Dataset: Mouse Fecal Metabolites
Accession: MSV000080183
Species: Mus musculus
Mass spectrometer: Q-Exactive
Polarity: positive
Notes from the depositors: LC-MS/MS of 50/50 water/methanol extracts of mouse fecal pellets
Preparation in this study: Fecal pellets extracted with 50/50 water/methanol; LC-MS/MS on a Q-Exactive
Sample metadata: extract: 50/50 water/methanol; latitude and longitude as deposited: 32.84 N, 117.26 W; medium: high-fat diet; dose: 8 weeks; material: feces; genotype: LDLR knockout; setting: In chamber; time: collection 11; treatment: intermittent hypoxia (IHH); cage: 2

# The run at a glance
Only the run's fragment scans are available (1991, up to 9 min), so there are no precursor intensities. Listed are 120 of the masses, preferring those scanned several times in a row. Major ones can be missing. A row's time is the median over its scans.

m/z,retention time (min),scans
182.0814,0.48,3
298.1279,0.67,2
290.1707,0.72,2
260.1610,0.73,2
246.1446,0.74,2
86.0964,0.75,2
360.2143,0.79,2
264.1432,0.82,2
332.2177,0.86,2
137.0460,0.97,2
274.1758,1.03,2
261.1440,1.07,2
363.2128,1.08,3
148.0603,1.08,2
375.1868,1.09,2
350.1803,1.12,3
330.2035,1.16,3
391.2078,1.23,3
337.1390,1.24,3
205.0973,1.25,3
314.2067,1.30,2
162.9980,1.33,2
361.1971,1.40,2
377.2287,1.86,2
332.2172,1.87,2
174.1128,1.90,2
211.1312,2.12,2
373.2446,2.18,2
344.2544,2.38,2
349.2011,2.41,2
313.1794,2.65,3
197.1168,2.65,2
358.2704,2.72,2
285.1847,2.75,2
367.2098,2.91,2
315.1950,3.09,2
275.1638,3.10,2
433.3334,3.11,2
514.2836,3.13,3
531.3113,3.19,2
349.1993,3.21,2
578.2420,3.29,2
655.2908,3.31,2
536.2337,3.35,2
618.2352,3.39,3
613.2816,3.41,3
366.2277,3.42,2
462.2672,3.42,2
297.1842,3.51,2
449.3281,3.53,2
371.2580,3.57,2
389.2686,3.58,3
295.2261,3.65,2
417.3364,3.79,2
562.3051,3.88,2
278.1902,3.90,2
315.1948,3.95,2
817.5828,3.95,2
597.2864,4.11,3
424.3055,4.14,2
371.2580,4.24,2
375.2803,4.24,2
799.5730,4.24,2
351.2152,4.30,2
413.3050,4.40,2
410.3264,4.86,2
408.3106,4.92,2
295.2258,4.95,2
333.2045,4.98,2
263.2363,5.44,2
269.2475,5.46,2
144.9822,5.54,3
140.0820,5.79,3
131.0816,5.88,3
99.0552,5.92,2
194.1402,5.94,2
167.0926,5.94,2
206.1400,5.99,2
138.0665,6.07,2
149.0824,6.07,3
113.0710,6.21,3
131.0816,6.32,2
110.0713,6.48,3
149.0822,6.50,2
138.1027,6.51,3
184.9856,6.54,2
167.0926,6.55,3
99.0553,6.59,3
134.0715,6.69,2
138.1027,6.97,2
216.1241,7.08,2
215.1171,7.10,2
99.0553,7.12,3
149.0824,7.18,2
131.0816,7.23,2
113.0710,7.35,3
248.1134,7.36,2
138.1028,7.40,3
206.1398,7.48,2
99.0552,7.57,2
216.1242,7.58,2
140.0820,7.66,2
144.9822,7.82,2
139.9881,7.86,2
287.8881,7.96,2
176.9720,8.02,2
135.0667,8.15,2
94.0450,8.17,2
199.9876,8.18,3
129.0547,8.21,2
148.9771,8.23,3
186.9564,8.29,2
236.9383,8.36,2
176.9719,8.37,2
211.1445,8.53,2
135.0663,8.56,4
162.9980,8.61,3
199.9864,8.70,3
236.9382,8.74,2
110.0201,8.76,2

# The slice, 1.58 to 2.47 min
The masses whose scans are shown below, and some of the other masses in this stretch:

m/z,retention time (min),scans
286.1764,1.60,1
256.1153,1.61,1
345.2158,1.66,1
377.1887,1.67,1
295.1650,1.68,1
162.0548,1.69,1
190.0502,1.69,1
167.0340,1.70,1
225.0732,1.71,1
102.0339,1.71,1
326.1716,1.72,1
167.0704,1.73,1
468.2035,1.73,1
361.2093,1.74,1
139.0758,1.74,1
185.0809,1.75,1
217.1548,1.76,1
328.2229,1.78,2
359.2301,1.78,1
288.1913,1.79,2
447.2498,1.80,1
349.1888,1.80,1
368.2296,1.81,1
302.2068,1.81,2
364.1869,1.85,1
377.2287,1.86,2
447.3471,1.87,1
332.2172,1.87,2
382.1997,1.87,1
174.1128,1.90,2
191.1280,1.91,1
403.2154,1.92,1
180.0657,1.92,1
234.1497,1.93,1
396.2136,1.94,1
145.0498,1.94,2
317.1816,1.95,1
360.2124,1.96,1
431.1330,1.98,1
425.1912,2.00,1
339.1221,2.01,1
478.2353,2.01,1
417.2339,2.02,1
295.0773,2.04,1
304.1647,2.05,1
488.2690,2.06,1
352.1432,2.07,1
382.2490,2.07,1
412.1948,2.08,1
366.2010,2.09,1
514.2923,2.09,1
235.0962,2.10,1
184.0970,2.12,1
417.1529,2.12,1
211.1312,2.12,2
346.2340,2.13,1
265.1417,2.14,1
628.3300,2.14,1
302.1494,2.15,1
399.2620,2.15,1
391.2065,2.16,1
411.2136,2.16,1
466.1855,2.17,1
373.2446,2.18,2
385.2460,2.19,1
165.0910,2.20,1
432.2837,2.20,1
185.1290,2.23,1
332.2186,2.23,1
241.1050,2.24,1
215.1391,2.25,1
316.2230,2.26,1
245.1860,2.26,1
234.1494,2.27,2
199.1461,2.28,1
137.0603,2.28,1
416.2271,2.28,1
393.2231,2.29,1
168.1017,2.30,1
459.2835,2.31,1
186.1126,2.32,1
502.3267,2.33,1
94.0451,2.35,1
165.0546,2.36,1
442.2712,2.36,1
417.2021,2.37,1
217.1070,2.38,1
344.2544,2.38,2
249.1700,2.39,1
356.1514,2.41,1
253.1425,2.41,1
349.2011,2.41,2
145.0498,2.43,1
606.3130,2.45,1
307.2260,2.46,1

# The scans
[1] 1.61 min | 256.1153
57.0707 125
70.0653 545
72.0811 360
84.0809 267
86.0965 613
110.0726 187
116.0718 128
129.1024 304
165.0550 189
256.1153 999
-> Tentatively Hopantenic acid, CC(C)(CO)C(O)C(=O)NCCCC(=O)O (C10H19NO5, [M+Na]+). Confidence 0.63.
Peak assignments:
57.0707 C4H9+ (C6H10NNaO5 lost)
70.0653 C4H8N+ (C6H11NaO5 lost)
72.0811 C4H10N+ (C6H9NaO5 lost)
84.0809 C5H10N+ (C5H9NaO5 lost)
86.0965 C5H12N+ (C5H7NaO5 lost)
165.0550 C9H9O3+
256.1153 precursor
Candidates for C10H19NO5 [M+Na]+, with the chance of each:
Hopantenic acid, CC(C)(CO)C(O)C(=O)NCCCC(=O)O 63%
none of these 37%

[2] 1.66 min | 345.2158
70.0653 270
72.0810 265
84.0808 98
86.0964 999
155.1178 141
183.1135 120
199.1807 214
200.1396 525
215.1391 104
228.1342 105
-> [M+H]+ of C15H28N4O5; a weak lead is Asn-Ile-Val, CCC(C)C(NC(=O)C(N)CC(N)=O)C(=O)NC(C(=O)O)C(C)C or something close to it. Confidence 0.52.
Peak assignments:
70.0653 C4H8N+
72.0810 C4H10N+
84.0808 C5H10N+
86.0964 C5H12N+
155.1178 C8H15N2O+ (C7H14N2O4 lost)
183.1135 C9H15N2O2+ (C6H14N2O3 lost)
199.1807 C11H23N2O+ (C4H6N2O4 lost)
200.1396 C9H18N3O2+ (C6H11NO3 lost)
215.1391 C10H19N2O3+ (C5H10N2O2 lost)
228.1342 C10H18N3O3+ (C5H11NO2 lost)
Candidates for C15H28N4O5 [M+H]+, with the chance of each:
Asn-Ile-Val, CCC(C)C(NC(=O)C(N)CC(N)=O)C(=O)NC(C(=O)O)C(C)C 29%
Asn-Leu-Val, CC(C)CC(NC(=O)C(N)CC(N)=O)C(=O)NC(C(=O)O)C(C)C 7%
none of these 64%

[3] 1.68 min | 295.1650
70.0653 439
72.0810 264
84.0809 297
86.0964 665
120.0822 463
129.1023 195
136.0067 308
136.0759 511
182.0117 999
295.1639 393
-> Ion C15H23N2O4+, likely [M+H]+ of C15H22N2O4; structure open. Confidence 0.88.
Peak assignments:
70.0653 C4H8N+
72.0810 C4H10N+
84.0809 C5H10N+
86.0964 C5H12N+
129.1023 C6H13N2O+ (C9H10O3 lost)
136.0759 C8H10NO+ (C7H13NO3 lost)
295.1639 precursor

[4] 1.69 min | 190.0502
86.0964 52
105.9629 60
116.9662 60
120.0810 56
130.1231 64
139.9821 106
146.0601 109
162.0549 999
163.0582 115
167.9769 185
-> [M+H]+ of C10H7NO3, probably Kynurenic acid, O=C(O)c1cc(=O)c2ccccc2[nH]1. Confidence 0.74.
Peak assignments:
146.0601 C9H8NO+ (CO2 lost)
162.0549 C9H8NO2+ (CO lost)
Candidates for C10H7NO3 [M+H]+, with the chance of each:
Kynurenic acid, O=C(O)c1cc(=O)c2ccccc2[nH]1 74%
none of these 26%

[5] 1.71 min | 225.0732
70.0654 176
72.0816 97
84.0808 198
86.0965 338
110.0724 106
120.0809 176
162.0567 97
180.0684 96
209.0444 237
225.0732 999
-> Small ions: 120.0809 C8H10N+, 70.0654 C4H8N+.

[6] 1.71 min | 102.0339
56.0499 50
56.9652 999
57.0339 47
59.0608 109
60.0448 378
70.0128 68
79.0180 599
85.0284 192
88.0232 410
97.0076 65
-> No confident match or formula.

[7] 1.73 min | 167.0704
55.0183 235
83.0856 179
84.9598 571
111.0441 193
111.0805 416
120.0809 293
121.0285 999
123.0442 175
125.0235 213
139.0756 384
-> Neutral losses: CO to 139.0756, C3H6 to 125.0235, C2H6O to 121.0285. Small ions: 55.0183 C3H3O+.

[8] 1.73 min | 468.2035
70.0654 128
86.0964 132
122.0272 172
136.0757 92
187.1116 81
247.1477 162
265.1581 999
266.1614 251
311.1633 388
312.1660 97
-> Ion C23H34NO7S+, likely [M+H]+ of C23H33NO7S; structure open. Confidence 0.78.
Peak assignments:
70.0654 C4H8N+
86.0964 C5H12N+
122.0272 C3H8NO2S+
136.0757 C8H10NO+
187.1116 C13H15O+
247.1477 C19H19+
265.1581 C19H21O+
311.1633 C20H23O3+

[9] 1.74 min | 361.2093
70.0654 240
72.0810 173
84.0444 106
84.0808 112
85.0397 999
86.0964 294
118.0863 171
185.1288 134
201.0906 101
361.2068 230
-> Best ion formula, uncertain: C15H29N4O6+. Another ion of the same compound would help confirm this. Confidence 0.67.
Peak assignments:
70.0654 C4H8N+
72.0810 C4H10N+
84.0444 C4H6NO+
84.0808 C5H10N+
85.0397 C3H5N2O+
86.0964 C5H12N+
118.0863 C5H12NO2+
185.1288 C9H17N2O2+ (C6H12N2O4 lost)
201.0906 C13H13O2+
361.2068 precursor

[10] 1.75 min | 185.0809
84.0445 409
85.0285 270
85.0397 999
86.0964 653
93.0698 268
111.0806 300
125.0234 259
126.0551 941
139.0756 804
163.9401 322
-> Neutral losses: CH2O2 to 139.0756, C2H2O3 to 111.0806. Small ions: 93.0698 C7H9+, 85.0285 C4H5O2+.

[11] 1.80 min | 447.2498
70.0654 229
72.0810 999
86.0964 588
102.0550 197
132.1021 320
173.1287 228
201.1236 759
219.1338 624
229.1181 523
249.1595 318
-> Candidate ion formulas, none certain: C24H35N2O6+ 0.51. The first would be C24H34N2O6 as [M+H]+. Under C24H35N2O6+: peaks explained: 249.1595 C14H21N2O2+, 229.1181 C10H17N2O4+, 219.1338 C9H19N2O4+, 201.1236 C9H17N2O3+, 173.1287 C8H17N2O2+, 132.1021 C6H14NO2+, 102.0550 C4H8NO2+, 86.0964 C5H12N+, 72.0810 C4H10N+, 70.0654 C4H8N+.

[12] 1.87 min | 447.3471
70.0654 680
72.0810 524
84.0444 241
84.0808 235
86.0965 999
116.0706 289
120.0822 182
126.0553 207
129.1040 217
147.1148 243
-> Small ions: 126.0553 C6H8NO2+, 116.0706 C5H10NO2+, 86.0965 C5H12N+, 84.0808 C5H10N+, 84.0444 C4H6NO+, 72.0810 C4H10N+, 70.0654 C4H8N+.

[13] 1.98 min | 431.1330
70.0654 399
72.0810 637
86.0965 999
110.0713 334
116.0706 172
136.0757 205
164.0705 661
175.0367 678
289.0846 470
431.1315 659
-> Small ions: 116.0706 C5H10NO2+, 86.0965 C5H12N+, 72.0810 C4H10N+, 70.0654 C4H8N+.

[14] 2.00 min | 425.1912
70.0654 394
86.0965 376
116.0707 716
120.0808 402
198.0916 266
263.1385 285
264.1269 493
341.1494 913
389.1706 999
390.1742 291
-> Ion C20H29N2O8+, likely [M+H]+ of C20H28N2O8; structure open. Confidence 0.93.
Peak assignments:
70.0654 C4H8N+
86.0965 C5H12N+
116.0707 C5H10NO2+
120.0808 C8H10N+
198.0916 C13H12NO+
263.1385 C14H19N2O3+ (C6H10O5 lost)
264.1269 C17H16N2O+•
341.1494 C19H21N2O4+
389.1706 C20H25N2O6+ (2 H2O lost)
Candidates for C20H28N2O8 [M+H]+, with the chance of each:
O=C(CNC(Cc1ccccc1)C(=O)N1CCCC1C(=O)O)C(O)C(O)C(O)CO (in silico) 13%
O=C(O)C1CCCN1C(=O)C(Cc1ccccc1)NCC1(O)OC(CO)C(O)C1O (in silico) 4%
none of these 83%

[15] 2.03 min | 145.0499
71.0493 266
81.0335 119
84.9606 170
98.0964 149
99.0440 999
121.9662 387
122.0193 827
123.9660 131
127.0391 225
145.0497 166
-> The ion is C6H9O4+. Confidence 0.99.
Peak assignments:
71.0493 C4H7O+ (C2H2O3 lost)
81.0335 C5H5O+ (CH2O2 + H2O lost)
99.0440 C5H7O2+ (CH2O2 lost)
127.0391 C6H7O3+ (H2O lost)
145.0497 precursor

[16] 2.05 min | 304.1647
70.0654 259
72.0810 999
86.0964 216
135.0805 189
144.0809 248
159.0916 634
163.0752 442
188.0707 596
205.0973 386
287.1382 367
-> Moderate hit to Val-trp, CC(C)C(N)C(=O)NC(Cc1c[nH]c2ccccc12)C(=O)O; C16H21N3O3 as [M+H]+. The formula is firmer than the structure.
Peak assignments:
70.0654 C4H8N+
72.0810 C4H10N+
86.0964 C5H12N+
135.0805 C9H11O+ (C7H11N3O2 lost)
144.0809 C10H10N+ (C6H12N2O3 lost)
159.0916 C10H11N2+ (C6H11NO3 lost)
163.0752 C10H11O2+ (C6H11N3O lost)
188.0707 C11H10NO2+ (C5H12N2O lost)
205.0973 C11H13N2O2+ (C5H9NO lost)
287.1382 C16H19N2O3+ (NH3 lost)

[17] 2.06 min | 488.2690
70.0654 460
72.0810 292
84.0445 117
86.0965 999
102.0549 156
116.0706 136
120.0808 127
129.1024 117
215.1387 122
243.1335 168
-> The ion is C21H38N5O8+. Confidence 0.97.
Peak assignments:
70.0654 C4H8N+
72.0810 C4H10N+
84.0445 C4H6NO+
86.0965 C5H12N+
102.0549 C4H8NO2+
116.0706 C5H10NO2+
120.0808 C8H10N+
129.1024 C6H13N2O+
215.1387 C10H19N2O3+
243.1335 C11H19N2O4+

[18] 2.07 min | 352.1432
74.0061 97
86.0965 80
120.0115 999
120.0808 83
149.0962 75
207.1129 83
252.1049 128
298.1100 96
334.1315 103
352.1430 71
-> Ion C14H26NO7S+, likely [M+H]+ of C14H25NO7S; structure open. Confidence 0.85.
Peak assignments:
74.0061 C2H4NS+
86.0965 C5H12N+
120.0115 C3H6NO2S+
120.0808 C8H10N+
149.0962 C10H13O+
252.1049 C13H18NO2S+
298.1100 C14H20NO4S+ (3 H2O lost)
334.1315 C14H24NO6S+ (H2O lost)
352.1430 precursor

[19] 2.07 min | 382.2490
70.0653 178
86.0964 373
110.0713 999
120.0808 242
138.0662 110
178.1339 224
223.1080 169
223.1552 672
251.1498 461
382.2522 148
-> Small ions: 120.0808 C8H10N+, 86.0964 C5H12N+, 70.0653 C4H8N+.

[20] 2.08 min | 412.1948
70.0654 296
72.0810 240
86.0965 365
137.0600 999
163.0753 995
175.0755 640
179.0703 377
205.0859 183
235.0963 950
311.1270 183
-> The ion is C20H30NO8+. Confidence 0.98.
Peak assignments:
137.0600 C8H9O2+
163.0753 C10H11O2+
175.0755 C11H11O2+
179.0703 C10H11O3+
205.0859 C12H13O3+
235.0963 C13H15O4+ (C7H15NO4 lost)
311.1270 C19H19O4+

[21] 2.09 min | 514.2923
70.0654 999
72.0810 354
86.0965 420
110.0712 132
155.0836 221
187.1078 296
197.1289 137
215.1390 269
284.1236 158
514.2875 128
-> Small ions: 86.0965 C5H12N+, 72.0810 C4H10N+, 70.0654 C4H8N+.

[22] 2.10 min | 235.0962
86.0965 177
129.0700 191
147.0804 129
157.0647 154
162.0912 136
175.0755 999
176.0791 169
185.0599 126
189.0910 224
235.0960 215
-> Neutral losses: CH2O2 to 189.0910, C2H4O2 to 175.0755. Small ions: 129.0700 C10H9+, 86.0965 C5H12N+.

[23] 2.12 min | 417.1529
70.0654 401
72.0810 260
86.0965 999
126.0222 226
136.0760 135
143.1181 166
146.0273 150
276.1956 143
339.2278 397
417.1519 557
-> Small ions: 86.0965 C5H12N+, 72.0810 C4H10N+, 70.0654 C4H8N+.

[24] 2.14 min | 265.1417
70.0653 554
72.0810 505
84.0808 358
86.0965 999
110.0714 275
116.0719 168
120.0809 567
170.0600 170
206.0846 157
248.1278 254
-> Small ions: 120.0809 C8H10N+, 86.0965 C5H12N+, 84.0808 C5H10N+, 72.0810 C4H10N+, 70.0653 C4H8N+.

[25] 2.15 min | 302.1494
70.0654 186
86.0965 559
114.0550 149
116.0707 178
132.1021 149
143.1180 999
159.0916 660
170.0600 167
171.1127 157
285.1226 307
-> [M+H]+ of C16H19N3O3; probably trp-pro, NC(Cc1c[nH]c2ccccc12)C(=O)N1CCCC1C(=O)O or a near isomer. Confidence 0.80.
Peak assignments:
70.0654 C4H8N+
86.0965 C5H12N+
114.0550 C5H8NO2+ (C11H12N2O lost)
116.0707 C5H10NO2+ (C11H10N2O lost)
132.1021 C6H14NO2+ (C10H6N2O lost)
143.1180 C7H15N2O+ (C9H5NO2 lost)
159.0916 C10H11N2+ (C6H9NO3 lost)
170.0600 C11H8NO+ (C5H12N2O2 lost)
171.1127 C8H15N2O2+ (C8H5NO lost)
285.1226 C16H17N2O3+ (NH3 lost)

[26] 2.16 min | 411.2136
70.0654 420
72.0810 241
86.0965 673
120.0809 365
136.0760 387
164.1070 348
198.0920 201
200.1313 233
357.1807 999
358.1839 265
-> Ion C20H31N2O7+, likely [M+H]+ of C20H30N2O7; structure open. This scan alone may not settle the call. Confidence 0.74.
Peak assignments:
70.0654 C4H8N+
72.0810 C4H10N+
86.0965 C5H12N+
120.0809 C8H10N+
136.0760 C8H10NO+
164.1070 C10H14NO+
198.0920 C13H12NO+
200.1313 C13H16N2+•
357.1807 C20H25N2O4+ (3 H2O lost)

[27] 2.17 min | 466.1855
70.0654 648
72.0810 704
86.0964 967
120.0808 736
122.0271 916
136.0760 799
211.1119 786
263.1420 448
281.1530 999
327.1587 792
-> Small ions: 120.0808 C8H10N+, 86.0964 C5H12N+, 72.0810 C4H10N+, 70.0654 C4H8N+. Candidate ion formulas, none certain: C18H32N3O9S+ 0.09.

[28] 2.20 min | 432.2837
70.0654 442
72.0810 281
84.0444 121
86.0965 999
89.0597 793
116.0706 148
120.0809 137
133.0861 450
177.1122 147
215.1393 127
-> Small ions: 120.0809 C8H10N+, 116.0706 C5H10NO2+, 89.0597 C4H9O2+, 86.0965 C5H12N+, 84.0444 C4H6NO+, 72.0810 C4H10N+, 70.0654 C4H8N+.

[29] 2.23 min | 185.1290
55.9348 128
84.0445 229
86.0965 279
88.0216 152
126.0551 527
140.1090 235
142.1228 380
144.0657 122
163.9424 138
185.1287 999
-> Ion C9H17N2O2+, likely [M+H]+ of C9H16N2O2; structure open. Confidence 0.86.
Peak assignments:
84.0445 C4H6NO+ (C5H11NO lost)
86.0965 C5H12N+ (C4H5NO2 lost)
126.0551 C6H8NO2+ (C3H9N lost)
142.1228 C8H16NO+ (HNCO lost)
185.1287 precursor

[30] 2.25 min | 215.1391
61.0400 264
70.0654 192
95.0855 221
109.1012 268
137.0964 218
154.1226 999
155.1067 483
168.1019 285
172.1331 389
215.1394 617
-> [M+H]+ of C10H18N2O3; probably Dethiobiotin, CC1NC(=O)NC1CCCCCC(=O)O or a near isomer. Confidence 0.82.
Peak assignments:
70.0654 C4H8N+ (C6H11NO3 lost)
95.0855 C7H11+ (C3H8N2O3 lost)
109.1012 C8H13+ (C2H6N2O3 lost)
137.0964 C9H13O+ (CH6N2O2 lost)
154.1226 C9H16NO+ (CH3NO2 lost)
155.1067 C9H15O2+ (CH4N2O lost)
168.1019 C9H14NO2+ (CH5NO lost)
172.1331 C9H18NO2+ (HNCO lost)
215.1394 precursor
Candidates for C10H18N2O3 [M+H]+, with the chance of each:
Dethiobiotin, CC1NC(=O)NC1CCCCCC(=O)O 48%
none of these 52%

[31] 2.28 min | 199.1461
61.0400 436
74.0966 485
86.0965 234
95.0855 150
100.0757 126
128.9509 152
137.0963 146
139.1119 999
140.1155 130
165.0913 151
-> Small ions: 95.0855 C7H11+, 86.0965 C5H12N+, 74.0966 C4H12N+.

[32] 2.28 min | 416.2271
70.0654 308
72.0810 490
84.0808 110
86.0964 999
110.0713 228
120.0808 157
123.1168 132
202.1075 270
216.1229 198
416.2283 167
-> Ion C21H30N5O4+, likely [M+H]+ of C21H29N5O4; structure open. This scan alone may not settle the call. Confidence 0.71.
Peak assignments:
70.0654 C4H8N+
72.0810 C4H10N+
84.0808 C5H10N+
86.0964 C5H12N+
110.0713 C5H8N3+
120.0808 C8H10N+
123.1168 C9H15+
216.1229 C10H18NO4+
416.2283 precursor

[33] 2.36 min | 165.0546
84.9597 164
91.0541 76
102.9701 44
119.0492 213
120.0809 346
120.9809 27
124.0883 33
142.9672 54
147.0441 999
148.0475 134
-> Neutral losses: H2O to 147.0441, CH2O2 to 119.0492. Small ions: 91.0541 C7H7+.

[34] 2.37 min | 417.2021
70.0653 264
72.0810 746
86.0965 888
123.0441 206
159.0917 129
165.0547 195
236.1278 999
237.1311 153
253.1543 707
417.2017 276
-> Ion C22H29N2O6+, likely [M+H]+ of C22H28N2O6; structure open. Confidence 0.90.
Peak assignments:
70.0653 C4H8N+
72.0810 C4H10N+
86.0965 C5H12N+
123.0441 C7H7O2+
159.0917 C10H11N2+
165.0547 C9H9O3+
236.1278 C13H18NO3+ (C9H11NO3 lost)
253.1543 C13H21N2O3+ (C9H8O3 lost)
417.2017 precursor
Candidates for C22H28N2O6 [M+H]+, with the chance of each:
O=C(CCc1ccc(O)c(O)c1)NCCCCNC(=O)CCc1ccc(O)c(O)c1 (in silico) 15%
O=C(CCc1ccc(O)cc1O)NCCCCNC(=O)CCc1ccc(O)cc1O 5%
none of these 80%

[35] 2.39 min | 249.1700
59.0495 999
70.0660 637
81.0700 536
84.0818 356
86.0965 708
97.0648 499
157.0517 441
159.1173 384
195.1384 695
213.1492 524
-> Neutral losses: 2 H2O to 213.1492, 3 H2O to 195.1384. Small ions: 86.0965 C5H12N+, 84.0818 C5H10N+, 70.0660 C4H8N+, 59.0495 C3H7O+.

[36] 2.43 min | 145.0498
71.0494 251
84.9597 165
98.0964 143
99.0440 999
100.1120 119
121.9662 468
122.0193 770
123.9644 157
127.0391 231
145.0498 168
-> The ion is C6H9O4+. Some main peaks are unassigned, so the spectrum may be mixed.

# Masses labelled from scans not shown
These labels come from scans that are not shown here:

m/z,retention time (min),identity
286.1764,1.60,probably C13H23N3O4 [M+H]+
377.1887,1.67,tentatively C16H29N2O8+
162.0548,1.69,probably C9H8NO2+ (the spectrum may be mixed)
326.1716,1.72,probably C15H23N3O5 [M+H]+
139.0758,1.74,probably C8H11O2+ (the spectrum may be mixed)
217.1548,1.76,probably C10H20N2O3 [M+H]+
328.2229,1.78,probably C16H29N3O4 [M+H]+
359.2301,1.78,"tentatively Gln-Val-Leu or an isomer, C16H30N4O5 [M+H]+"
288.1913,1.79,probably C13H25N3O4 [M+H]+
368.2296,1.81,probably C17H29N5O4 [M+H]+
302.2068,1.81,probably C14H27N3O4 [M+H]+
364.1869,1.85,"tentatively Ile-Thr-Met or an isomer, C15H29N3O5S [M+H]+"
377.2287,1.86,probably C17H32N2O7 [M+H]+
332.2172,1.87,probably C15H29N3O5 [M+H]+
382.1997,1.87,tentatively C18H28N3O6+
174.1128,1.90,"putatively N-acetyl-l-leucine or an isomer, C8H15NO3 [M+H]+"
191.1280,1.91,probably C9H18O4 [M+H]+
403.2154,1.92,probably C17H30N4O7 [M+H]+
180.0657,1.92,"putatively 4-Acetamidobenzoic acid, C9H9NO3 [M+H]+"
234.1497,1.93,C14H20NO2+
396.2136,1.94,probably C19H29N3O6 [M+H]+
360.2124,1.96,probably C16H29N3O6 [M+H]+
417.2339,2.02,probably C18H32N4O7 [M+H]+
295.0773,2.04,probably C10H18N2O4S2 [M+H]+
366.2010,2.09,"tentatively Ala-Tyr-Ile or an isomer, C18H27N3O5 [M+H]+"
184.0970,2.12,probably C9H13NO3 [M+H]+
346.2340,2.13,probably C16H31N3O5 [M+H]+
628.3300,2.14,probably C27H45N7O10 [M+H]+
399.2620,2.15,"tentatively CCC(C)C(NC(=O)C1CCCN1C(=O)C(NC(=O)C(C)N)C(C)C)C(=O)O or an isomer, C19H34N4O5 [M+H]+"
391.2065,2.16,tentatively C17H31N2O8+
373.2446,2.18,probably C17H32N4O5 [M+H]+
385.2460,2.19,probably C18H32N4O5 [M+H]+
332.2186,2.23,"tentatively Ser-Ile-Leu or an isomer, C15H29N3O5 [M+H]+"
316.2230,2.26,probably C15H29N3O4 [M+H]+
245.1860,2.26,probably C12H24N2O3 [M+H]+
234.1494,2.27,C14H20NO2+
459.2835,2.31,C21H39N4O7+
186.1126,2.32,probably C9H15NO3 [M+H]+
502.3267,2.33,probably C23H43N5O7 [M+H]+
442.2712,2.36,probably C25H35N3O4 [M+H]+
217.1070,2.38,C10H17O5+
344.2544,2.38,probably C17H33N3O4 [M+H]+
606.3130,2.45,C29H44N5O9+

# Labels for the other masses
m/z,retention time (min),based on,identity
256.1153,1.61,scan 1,"tentatively Hopantenic acid, C10H19NO5 [M+Na]+"
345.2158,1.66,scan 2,"tentatively Asn-Ile-Val or an isomer, C15H28N4O5 [M+H]+"
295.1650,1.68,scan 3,probably C15H22N2O4 [M+H]+
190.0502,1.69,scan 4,"likely Kynurenic acid, C10H7NO3 [M+H]+"
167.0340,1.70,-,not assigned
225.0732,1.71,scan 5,not assigned
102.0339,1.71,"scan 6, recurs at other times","not assigned (perhaps background, or a peak's tail)"
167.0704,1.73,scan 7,not assigned
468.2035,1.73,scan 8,probably C23H33NO7S [M+H]+
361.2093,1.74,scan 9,tentatively C15H29N4O6+
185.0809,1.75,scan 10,not assigned
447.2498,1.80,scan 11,not assigned
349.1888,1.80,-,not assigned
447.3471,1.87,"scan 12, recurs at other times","not assigned (perhaps background, or a peak's tail)"
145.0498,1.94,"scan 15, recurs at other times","C6H9O4+ (perhaps background, or a peak's tail)"
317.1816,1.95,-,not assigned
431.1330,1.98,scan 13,not assigned
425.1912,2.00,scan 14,probably C20H28N2O8 [M+H]+
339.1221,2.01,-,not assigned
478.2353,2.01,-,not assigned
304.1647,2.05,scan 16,"tentatively Val-trp or an isomer, C16H21N3O3 [M+H]+"
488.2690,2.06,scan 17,C21H38N5O8+
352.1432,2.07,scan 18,probably C14H25NO7S [M+H]+
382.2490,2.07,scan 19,not assigned
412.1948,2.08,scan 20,C20H30NO8+
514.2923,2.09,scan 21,not assigned
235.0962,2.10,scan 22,not assigned
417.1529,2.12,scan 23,not assigned
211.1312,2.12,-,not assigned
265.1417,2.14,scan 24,not assigned
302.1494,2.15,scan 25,"likely trp-pro or an isomer, C16H19N3O3 [M+H]+"
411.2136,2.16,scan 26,probably C20H30N2O7 [M+H]+
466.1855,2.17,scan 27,not assigned
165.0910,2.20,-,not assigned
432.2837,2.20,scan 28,not assigned
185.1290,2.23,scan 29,probably C9H16N2O2 [M+H]+
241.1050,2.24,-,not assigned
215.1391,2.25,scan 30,"likely Dethiobiotin or an isomer, C10H18N2O3 [M+H]+"
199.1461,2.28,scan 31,not assigned
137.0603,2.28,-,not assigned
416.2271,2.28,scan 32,probably C21H29N5O4 [M+H]+
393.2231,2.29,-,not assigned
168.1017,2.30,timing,probably [M+H-NH3]+ of the molecule that gives 185.1290 (C9H16N2O2)
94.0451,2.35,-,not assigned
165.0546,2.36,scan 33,not assigned
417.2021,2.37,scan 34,probably C22H28N2O6 [M+H]+
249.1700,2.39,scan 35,not assigned
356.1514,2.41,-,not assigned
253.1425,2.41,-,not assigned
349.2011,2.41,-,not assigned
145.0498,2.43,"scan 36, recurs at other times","probably C6H9O4+ (the spectrum may be mixed) (perhaps background, or a peak's tail)"
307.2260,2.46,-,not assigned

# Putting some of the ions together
- At 2.23 min, 2 masses probably come from one molecule, C9H16N2O2: 185.1290 [M+H]+ and 168.1017 [M+H-NH3]+.